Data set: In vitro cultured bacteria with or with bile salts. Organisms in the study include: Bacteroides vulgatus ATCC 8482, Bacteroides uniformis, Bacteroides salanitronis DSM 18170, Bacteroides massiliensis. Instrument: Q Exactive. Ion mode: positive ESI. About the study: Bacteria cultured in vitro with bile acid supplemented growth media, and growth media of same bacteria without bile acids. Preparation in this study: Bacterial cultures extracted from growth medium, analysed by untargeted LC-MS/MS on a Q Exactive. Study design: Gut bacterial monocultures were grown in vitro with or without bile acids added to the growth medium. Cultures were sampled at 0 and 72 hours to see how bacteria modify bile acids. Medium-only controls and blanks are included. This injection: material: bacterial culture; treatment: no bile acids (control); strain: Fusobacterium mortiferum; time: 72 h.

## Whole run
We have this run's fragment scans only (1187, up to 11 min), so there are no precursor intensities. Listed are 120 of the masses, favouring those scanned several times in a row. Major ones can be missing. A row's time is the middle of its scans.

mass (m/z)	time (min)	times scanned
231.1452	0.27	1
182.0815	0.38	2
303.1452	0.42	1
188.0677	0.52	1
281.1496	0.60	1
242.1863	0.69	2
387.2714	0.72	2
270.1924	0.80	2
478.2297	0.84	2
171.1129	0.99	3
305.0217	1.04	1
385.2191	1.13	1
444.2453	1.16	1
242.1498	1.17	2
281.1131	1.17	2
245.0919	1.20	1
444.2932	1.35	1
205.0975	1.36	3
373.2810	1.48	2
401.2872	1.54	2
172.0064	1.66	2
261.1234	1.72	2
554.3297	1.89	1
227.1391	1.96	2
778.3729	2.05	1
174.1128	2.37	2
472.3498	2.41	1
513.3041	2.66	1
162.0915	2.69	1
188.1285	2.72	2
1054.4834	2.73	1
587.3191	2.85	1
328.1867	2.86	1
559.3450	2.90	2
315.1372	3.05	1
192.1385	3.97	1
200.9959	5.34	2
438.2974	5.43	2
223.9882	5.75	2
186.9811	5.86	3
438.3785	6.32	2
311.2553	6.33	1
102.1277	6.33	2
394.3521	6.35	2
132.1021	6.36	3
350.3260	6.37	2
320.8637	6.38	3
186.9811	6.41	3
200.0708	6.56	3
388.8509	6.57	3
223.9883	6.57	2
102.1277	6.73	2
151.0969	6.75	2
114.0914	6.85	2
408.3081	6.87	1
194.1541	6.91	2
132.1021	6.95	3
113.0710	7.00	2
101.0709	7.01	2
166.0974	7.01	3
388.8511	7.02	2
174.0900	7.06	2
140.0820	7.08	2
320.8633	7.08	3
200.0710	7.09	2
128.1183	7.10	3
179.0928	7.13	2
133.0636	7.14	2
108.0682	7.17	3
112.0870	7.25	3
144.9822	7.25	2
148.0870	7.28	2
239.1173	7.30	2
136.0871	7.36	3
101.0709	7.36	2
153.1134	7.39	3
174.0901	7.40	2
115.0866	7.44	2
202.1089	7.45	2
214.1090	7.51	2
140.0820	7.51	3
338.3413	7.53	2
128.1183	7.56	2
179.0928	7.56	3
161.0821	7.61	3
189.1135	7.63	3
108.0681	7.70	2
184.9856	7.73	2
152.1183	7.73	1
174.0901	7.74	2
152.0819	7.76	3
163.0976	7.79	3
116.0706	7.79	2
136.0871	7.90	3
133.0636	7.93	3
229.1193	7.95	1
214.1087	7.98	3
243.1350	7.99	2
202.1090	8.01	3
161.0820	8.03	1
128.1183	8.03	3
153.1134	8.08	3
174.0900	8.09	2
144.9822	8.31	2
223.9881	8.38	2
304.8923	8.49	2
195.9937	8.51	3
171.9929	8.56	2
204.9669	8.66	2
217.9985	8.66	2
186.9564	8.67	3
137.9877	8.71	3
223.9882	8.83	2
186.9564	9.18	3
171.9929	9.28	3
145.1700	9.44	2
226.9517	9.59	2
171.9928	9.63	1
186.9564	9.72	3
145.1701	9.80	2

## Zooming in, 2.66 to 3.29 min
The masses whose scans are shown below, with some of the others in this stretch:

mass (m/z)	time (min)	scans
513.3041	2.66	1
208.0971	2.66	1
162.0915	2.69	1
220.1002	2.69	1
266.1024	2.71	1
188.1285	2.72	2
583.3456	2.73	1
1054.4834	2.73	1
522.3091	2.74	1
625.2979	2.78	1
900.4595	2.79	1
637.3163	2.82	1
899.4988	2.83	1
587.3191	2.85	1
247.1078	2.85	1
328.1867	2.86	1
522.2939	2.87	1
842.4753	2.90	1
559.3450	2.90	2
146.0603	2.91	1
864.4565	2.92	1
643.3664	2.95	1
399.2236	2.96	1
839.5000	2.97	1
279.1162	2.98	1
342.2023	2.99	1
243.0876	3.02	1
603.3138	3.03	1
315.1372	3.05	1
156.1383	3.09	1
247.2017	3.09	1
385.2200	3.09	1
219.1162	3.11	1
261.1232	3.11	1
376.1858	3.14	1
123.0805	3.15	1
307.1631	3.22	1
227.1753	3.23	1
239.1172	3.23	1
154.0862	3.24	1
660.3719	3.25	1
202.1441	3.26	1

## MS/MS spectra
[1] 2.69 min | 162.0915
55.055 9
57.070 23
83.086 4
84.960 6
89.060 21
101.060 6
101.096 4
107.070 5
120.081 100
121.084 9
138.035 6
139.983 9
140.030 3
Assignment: Tentative composition C10H12NO+. May be an in-source fragment.
Fragment ions: 55.055 = C4H7+; 57.070 = C4H9+; 120.081 = C8H10N+

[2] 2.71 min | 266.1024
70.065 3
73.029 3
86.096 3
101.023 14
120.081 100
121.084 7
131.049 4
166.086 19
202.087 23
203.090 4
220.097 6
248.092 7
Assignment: [M+H]+ of C13H15NO5, probably N-succinyl-phenylalanine, O=C(O)CCC(=O)NC(Cc1ccccc1)C(=O)O. Class: Carboxylic acids and derivatives.
Fragment ions: 101.023 = C4H5O3+ from *C(=O)CCC(=O)O; 120.081 = C8H10N+ phenylalanine immonium; 131.049 = C9H7O+; 166.086 = C9H12NO2+ from *NC(Cc1ccccc1)C(=O)O; 202.087 = C12H12NO2+; 220.097 = C12H14NO3+; 248.092 = C13H14NO4+
Structure candidates for C13H15NO5 [M+H]+, most likely first: N-succinyl-phenylalanine, O=C(O)CCC(=O)NC(Cc1ccccc1)C(=O)O, p=74%; not listed, p=26%

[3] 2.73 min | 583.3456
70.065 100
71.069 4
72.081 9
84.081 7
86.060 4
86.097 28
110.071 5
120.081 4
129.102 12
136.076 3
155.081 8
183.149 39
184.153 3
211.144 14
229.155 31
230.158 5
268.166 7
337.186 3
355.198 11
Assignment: Formula candidates: C27H47N6O8+, score 0.35. Low-mass fragments fit 129.102 C6H13N2O+, 86.097 C5H12N+, 84.081 C5H10N+, 72.081 C4H10N+, 70.065 C4H8N+.

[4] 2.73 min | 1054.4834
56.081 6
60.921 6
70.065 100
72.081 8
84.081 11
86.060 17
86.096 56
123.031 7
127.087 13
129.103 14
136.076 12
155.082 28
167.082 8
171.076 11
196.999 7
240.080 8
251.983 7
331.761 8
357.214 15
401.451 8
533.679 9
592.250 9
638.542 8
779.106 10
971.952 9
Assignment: Low-mass fragments fit 171.076 C7H11N2O3+, 167.082 C8H11N2O2+, 155.082 C7H11N2O2+, 136.076 C8H10NO+, 129.103 C6H13N2O+, 127.087 C6H11N2O+, 86.096 C5H12N+, 86.060 C4H8NO+, 84.081 C5H10N+, 72.081 C4H10N+, 70.065 C4H8N+.

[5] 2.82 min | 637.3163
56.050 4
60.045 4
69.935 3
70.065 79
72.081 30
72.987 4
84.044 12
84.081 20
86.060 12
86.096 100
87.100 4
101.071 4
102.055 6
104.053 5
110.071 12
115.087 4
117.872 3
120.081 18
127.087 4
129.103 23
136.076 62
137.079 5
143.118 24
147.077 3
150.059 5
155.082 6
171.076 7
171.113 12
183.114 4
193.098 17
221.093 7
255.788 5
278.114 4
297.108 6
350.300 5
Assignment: Tentative composition C29H45N6O10+. Another ion of the same compound would help confirm this.
Fragment ions: 70.065 = C4H8N+; 72.081 = C4H10N+; 84.044 = C4H6NO+; 84.081 = C5H10N+; 86.060 = C4H8NO+; 86.096 = C5H12N+; 101.071 = C4H9N2O+; 102.055 = C4H8NO2+; 110.071 = C5H8N3+; 120.081 = C8H10N+; 129.103 = C6H13N2O+; 136.076 = C8H10NO+; 143.118 = C7H15N2O+; 155.082 = C7H11N2O2+; 171.076 = C7H11N2O3+; 171.113 = C8H15N2O2+; 183.114 = C9H15N2O2+; 193.098 = C10H13N2O2+; 221.093 = C11H13N2O3+; 278.114 = C13H16N3O4+; 297.108 = C13H17N2O6+

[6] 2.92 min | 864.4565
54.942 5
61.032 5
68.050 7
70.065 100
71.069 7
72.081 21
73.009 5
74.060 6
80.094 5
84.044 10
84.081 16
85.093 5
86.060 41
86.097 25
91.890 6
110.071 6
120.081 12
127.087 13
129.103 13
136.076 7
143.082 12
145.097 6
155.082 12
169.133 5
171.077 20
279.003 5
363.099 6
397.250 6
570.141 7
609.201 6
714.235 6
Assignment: Low-mass fragments fit 171.077 C7H11N2O3+, 155.082 C7H11N2O2+, 145.097 C6H13N2O2+, 143.082 C6H11N2O2+, 136.076 C8H10NO+, 129.103 C6H13N2O+, 127.087 C6H11N2O+, 120.081 C8H10N+, 110.071 C5H8N3+, 86.097 C5H12N+, 86.060 C4H8NO+, 84.081 C5H10N+, 84.044 C4H6NO+, 74.060 C3H8NO+, 72.081 C4H10N+, 70.065 C4H8N+, 68.050 C4H6N+.

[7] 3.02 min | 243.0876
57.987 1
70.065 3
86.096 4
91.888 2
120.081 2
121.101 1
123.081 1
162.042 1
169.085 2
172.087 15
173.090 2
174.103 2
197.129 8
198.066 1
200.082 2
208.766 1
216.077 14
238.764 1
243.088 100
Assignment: [M+H]+ of C12H10N4O2, probably lumichrome, Cc1cc2nc3[nH]c(=O)[nH]c(=O)c3nc2cc1C. Class: Pteridines and derivatives.
Fragment ions: 172.087 = C10H10N3+; 198.066 = C11H8N3O+; 200.082 = C11H10N3O+; 216.077 = C11H10N3O2+; 243.088 = C12H11N4O2+ (precursor)
Structure candidates for C12H10N4O2 [M+H]+, most likely first: lumichrome, Cc1cc2nc3[nH]c(=O)[nH]c(=O)c3nc2cc1C, p=71%; 8,9-dimethyl-1H-pyrimido[5,4-c]cinnoline-2,4-dione, Cc1cc2nnc3c(=O)[nH]c(=O)[nH]c3c2cc1C, p=10%; 1,8-dimethylbenzo[g]pteridine-2,4-dione, Cc1ccc2nc3c(=O)[nH]c(=O)n(C)c3nc2c1, p=4%; not listed, p=15%

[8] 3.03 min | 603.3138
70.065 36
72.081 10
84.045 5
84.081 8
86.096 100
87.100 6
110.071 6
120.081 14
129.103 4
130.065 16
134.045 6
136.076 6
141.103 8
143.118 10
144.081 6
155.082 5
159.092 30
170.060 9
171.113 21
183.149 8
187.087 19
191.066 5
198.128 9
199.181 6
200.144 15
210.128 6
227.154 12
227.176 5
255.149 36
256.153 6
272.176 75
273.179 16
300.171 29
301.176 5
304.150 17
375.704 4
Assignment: Ion C29H43N6O8+, likely [M+H]+ of C29H42N6O8; structure open. Class: Polypeptides.
Fragment ions: 70.065 = C4H8N+; 72.081 = C4H10N+; 84.045 = C4H6NO+; 84.081 = C5H10N+; 86.096 = C5H12N+; 110.071 = C5H8N3+; 120.081 = C8H10N+; 129.103 = C6H13N2O+; 130.065 = C9H8N+; 134.045 = C4H8NO4+; 136.076 = C8H10NO+; 141.103 = C7H13N2O+; 143.118 = C7H15N2O+; 144.081 = C10H10N+; 155.082 = C7H11N2O2+; 159.092 = C10H11N2+; 170.060 = C11H8NO+; 171.113 = C8H15N2O2+; 183.149 = C10H19N2O+; 187.087 = C11H11N2O+; 191.066 = C6H11N2O5+; 198.128 = C14H16N+; 199.181 = C11H23N2O+; 200.144 = C14H18N+; 210.128 = C15H16N+; 227.154 = C15H19N2+; 227.176 = C12H23N2O2+; 255.149 = C16H19N2O+; 272.176 = C16H22N3O+; 300.171 = C17H22N3O2+; 304.150 = C12H22N3O6+

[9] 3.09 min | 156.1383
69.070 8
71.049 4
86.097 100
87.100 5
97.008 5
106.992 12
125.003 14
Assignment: Ion formula C9H18NO+; adduct and structure open.
Fragment ions: 69.070 = C5H9+; 86.097 = C5H12N+
Structure candidates, most likely first: N-pent-4-enylbutanamide, C=CCCCNC(=O)CCC as [M+H]+, p=23%; N-(4-hydroxypentyl)butanamide, CCCC(=O)NCCCC(C)O as [M+H-H2O]+, p=6%; N-(5-hydroxypentyl)butanamide, CCCC(=O)NCCCCCO as [M+H-H2O]+, p=4%; not listed, p=67%

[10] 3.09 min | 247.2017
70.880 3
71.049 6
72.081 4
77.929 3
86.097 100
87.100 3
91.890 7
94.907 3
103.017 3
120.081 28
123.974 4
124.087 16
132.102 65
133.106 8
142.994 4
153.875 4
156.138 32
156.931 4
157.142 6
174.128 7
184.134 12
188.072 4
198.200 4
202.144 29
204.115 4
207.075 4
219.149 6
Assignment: Ion C12H27N2O3+, likely [M+NH4]+ of C12H23NO3; structure open. Class: Carboxylic acids and derivatives.
Fragment ions: 71.049 = C4H7O+; 86.097 = C5H12N+; 120.081 = C8H10N+; 132.102 = C6H14NO2+; 156.138 = C9H18NO+; 184.134 = C10H18NO2+; 202.144 = C10H20NO3+

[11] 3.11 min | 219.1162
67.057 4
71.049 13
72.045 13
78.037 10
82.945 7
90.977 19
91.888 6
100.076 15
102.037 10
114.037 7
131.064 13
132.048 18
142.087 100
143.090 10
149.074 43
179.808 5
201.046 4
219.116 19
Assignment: Ion C9H19N2O2S+, likely [M+H]+ of C9H18N2O2S; structure open. Class: Carboxylic acids and derivatives.
Fragment ions: 71.049 = C4H7O+; 72.045 = C3H6NO+; 78.037 = C2H8NS+; 100.076 = C5H10NO+; 102.037 = C4H8NS+; 114.037 = C5H8NS+; 131.064 = C5H11N2S+; 132.048 = C5H10NOS+; 142.087 = C7H12NO2+; 149.074 = C5H13N2OS+; 219.116 = C9H19N2O2S+ (precursor)
Structure candidates for C9H18N2O2S [M+H]+, most likely first: CC(C)C(=O)NCCC(=O)NCCS (in silico), p=16%; N-[3-oxo-3-(2-sulfanylethylamino)propyl]butanamide, CCCC(=O)NCCC(=O)NCCS, p=8%; not listed, p=76%

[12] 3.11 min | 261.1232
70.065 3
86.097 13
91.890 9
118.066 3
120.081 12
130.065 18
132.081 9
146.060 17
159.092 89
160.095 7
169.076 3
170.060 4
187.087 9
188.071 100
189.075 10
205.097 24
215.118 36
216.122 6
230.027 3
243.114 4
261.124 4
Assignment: Ion C14H17N2O3+, likely [M+H]+ of C14H16N2O3; structure open.
Fragment ions: 86.097 = C5H12N+; 120.081 = C8H10N+; 130.065 = C9H8N+; 132.081 = C9H10N+; 146.060 = C9H8NO+; 159.092 = C10H11N2+; 170.060 = C11H8NO+; 187.087 = C11H11N2O+; 188.071 = C11H10NO2+; 205.097 = C11H13N2O2+; 215.118 = C13H15N2O+; 243.114 = C14H15N2O2+; 261.124 = C14H17N2O3+ (precursor)
Structure candidates for C14H16N2O3 [M+H]+, most likely first: 3-(1H-indol-3-yl)-2-(propanoylamino)propanoic acid, CCC(=O)NC(Cc1c[nH]c2ccccc12)C(=O)O (in silico), p=12%; not listed, p=88%

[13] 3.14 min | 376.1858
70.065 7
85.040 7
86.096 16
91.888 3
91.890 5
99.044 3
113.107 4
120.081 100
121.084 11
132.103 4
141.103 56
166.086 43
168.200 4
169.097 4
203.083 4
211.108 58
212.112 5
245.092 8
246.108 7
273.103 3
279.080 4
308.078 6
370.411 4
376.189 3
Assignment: Ion C19H26N3O5+, likely [M+H]+ of C19H25N3O5; structure open.
Fragment ions: 70.065 = C4H8N+; 85.040 = C3H5N2O+; 86.096 = C5H12N+; 120.081 = C8H10N+; 141.103 = C7H13N2O+; 166.086 = C9H12NO2+; 169.097 = C8H13N2O2+; 211.108 = C10H15N2O3+; 245.092 = C13H13N2O3+; 246.108 = C9H16N3O5+; 376.189 = C19H26N3O5+ (precursor)
Structure candidates for C19H25N3O5 [M+H]+, most likely first: CC(C)CC1NC(=O)C(CC(=O)NC(Cc2ccccc2)C(=O)O)NC1=O (in silico), p=22%; not listed, p=78%

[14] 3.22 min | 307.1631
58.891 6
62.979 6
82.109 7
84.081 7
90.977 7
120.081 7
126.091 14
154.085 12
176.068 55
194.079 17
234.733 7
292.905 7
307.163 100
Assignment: Tentative composition C14H24N2NaO4+.
Fragment ions: 84.081 = C5H10N+; 120.081 = C8H10N+; 126.091 = C7H12NO+; 176.068 = C8H11NNaO2+; 194.079 = C8H13NNaO3+; 307.163 = C14H24N2NaO4+ (precursor)

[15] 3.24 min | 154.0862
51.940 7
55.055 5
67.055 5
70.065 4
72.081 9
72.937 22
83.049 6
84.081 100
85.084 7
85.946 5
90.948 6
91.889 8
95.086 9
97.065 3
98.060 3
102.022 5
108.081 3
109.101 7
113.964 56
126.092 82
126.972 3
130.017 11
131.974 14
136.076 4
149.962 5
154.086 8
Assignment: Ion formula C8H12NO2+; adduct and structure open.
Fragment ions: 55.055 = C4H7+; 67.055 = C5H7+; 72.081 = C4H10N+; 83.049 = C5H7O+; 84.081 = C5H10N+; 95.086 = C7H11+; 126.092 = C7H12NO+; 154.086 = C8H12NO2+ (precursor)
Structure candidates for C8H13NO3 [M+H-H2O]+, most likely first: 1-Acetamidocyclopentanecarboxylic acid, CC(=O)NC1(C(=O)O)CCCC1, p=32%; not listed, p=68%

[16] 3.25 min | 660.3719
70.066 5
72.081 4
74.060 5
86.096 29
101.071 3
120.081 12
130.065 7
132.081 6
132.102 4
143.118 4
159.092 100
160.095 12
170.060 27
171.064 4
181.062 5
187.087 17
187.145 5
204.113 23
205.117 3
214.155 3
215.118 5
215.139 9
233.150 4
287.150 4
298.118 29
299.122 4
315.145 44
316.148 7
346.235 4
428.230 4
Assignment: Ion C32H50N7O8+, likely [M+H]+ of C32H49N7O8; structure open.
Fragment ions: 70.066 = C4H8N+; 72.081 = C4H10N+; 74.060 = C3H8NO+; 86.096 = C5H12N+; 120.081 = C8H10N+; 130.065 = C9H8N+; 132.081 = C9H10N+; 159.092 = C10H11N2+; 170.060 = C11H8NO+; 181.062 = C8H9N2O3+; 187.087 = C11H11N2O+; 187.145 = C9H19N2O2+; 204.113 = C11H14N3O+; 215.118 = C13H15N2O+; 215.139 = C10H19N2O3+; 298.118 = C16H16N3O3+

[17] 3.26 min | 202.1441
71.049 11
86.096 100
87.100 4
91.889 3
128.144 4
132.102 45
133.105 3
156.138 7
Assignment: Ion C10H20NO3+, likely [M+H]+ of C10H19NO3; structure open. Class: Carboxylic acids and derivatives.
Fragment ions: 71.049 = C4H7O+; 86.096 = C5H12N+; 128.144 = C8H18N+; 132.102 = C6H14NO2+; 156.138 = C9H18NO+

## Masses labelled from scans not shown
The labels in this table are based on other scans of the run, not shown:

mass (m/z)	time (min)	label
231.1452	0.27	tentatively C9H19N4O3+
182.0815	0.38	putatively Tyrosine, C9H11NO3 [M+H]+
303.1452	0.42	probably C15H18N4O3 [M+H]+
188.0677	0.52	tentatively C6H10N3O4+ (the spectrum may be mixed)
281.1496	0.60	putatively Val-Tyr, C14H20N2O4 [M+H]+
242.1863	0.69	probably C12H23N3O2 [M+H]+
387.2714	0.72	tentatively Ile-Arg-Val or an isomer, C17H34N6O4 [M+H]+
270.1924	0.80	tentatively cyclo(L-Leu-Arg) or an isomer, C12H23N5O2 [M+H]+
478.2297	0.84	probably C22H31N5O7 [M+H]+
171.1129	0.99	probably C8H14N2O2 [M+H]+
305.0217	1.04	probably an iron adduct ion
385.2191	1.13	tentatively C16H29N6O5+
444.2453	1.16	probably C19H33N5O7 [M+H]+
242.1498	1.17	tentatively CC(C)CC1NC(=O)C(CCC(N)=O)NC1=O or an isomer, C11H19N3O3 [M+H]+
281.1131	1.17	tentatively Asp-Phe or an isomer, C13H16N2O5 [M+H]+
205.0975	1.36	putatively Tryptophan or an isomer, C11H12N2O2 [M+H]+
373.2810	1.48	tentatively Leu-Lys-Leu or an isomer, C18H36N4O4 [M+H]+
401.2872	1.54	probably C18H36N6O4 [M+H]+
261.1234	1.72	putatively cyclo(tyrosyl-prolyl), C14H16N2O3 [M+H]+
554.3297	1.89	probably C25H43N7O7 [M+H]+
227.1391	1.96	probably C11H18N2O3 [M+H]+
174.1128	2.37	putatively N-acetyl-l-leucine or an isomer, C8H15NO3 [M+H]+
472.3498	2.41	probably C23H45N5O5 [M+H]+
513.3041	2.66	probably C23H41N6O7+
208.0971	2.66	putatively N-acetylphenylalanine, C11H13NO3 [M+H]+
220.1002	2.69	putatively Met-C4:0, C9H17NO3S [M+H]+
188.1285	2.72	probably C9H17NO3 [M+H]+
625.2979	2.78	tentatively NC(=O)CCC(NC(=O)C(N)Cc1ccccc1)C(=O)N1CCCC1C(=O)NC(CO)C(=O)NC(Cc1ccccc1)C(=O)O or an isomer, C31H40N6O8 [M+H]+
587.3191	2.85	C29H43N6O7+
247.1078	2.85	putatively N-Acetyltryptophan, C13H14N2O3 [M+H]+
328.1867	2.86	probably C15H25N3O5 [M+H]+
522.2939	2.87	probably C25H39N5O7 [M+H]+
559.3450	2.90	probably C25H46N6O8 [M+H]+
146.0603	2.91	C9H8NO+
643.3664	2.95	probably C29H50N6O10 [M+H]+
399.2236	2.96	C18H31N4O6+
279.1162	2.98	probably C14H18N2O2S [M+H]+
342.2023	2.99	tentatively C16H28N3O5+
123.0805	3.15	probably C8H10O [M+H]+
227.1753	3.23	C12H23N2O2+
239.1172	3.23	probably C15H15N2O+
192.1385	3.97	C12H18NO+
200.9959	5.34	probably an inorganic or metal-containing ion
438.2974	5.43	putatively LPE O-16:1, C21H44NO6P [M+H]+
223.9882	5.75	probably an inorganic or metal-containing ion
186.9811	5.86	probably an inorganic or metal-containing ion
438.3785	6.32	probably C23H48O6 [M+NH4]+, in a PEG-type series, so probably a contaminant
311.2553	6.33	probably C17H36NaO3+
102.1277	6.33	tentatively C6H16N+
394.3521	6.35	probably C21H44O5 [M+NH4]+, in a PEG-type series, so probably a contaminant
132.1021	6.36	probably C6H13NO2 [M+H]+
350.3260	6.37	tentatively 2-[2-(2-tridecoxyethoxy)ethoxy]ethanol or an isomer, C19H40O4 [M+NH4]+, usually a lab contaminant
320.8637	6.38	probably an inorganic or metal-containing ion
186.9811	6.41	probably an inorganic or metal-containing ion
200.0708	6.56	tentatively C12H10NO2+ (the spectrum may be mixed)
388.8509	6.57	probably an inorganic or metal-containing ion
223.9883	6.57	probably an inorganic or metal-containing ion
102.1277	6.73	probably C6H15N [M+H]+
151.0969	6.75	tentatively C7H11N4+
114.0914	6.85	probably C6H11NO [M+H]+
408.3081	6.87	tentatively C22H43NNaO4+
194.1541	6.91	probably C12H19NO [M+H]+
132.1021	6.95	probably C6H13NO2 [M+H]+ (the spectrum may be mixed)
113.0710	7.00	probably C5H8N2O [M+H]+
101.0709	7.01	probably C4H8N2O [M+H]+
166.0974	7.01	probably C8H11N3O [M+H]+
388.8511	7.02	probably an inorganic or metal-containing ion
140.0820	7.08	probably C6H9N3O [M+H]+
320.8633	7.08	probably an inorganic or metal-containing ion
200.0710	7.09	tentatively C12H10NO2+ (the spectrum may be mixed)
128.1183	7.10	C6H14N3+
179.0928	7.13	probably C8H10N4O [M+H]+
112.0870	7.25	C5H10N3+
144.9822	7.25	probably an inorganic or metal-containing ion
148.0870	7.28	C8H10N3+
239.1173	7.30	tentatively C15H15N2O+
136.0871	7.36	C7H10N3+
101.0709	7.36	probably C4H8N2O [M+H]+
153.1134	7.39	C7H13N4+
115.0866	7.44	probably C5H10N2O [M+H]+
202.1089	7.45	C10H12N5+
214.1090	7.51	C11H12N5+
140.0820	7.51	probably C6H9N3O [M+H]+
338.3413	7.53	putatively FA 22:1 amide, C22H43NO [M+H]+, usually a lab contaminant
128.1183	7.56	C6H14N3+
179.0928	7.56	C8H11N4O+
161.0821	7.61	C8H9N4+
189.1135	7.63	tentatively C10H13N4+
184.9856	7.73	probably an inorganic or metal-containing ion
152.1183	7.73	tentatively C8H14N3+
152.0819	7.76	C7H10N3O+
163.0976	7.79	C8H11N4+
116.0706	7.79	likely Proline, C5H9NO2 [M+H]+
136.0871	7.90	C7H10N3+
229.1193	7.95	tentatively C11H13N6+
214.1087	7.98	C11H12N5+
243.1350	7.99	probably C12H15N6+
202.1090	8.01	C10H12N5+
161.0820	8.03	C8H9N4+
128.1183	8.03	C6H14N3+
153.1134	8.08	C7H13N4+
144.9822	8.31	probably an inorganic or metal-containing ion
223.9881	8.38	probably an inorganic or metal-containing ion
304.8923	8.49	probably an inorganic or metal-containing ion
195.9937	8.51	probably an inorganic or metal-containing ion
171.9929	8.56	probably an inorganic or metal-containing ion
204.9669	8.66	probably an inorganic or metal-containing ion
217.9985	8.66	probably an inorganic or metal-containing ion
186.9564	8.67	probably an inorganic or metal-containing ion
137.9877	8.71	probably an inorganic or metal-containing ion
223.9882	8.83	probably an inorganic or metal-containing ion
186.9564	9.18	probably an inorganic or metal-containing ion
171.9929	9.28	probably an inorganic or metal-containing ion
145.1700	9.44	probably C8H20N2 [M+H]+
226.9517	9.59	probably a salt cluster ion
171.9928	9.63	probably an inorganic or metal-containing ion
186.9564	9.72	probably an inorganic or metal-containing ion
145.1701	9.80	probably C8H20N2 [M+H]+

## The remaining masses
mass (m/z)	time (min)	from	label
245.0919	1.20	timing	probably [M+H-2H2O]+ of the molecule that gives 281.1131 (tentatively Asp-Phe or an isomer)
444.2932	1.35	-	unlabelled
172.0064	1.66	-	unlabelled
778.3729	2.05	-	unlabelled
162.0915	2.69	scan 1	tentatively C10H12NO+
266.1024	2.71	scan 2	likely N-succinyl-phenylalanine, C13H15NO5 [M+H]+
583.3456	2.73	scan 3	unlabelled
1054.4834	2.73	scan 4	unlabelled
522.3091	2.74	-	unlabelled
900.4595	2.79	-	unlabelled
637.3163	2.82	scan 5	tentatively C29H45N6O10+
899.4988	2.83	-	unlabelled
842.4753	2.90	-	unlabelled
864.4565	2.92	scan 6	unlabelled
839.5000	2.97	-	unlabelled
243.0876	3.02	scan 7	likely lumichrome, C12H10N4O2 [M+H]+
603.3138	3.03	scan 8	probably C29H42N6O8 [M+H]+
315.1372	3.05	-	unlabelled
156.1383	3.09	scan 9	C9H18NO+
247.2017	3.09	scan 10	probably C12H23NO3 [M+NH4]+
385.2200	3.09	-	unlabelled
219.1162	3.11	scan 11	probably C9H18N2O2S [M+H]+
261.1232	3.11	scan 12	probably C14H16N2O3 [M+H]+
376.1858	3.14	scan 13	probably C19H25N3O5 [M+H]+
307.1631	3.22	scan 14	tentatively C14H24N2NaO4+
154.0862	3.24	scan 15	C8H12NO2+
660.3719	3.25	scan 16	probably C32H49N7O8 [M+H]+
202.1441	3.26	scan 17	probably C10H19NO3 [M+H]+
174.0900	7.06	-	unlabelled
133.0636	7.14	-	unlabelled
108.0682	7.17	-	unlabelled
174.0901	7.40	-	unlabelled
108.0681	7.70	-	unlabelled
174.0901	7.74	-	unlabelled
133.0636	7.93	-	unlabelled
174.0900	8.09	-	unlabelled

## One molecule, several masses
- At 1.17 min, 2 masses probably come from one molecule, tentatively Asp-Phe or an isomer (C13H16N2O5): 281.1131 [M+H]+ and 245.0919 [M+H-2H2O]+.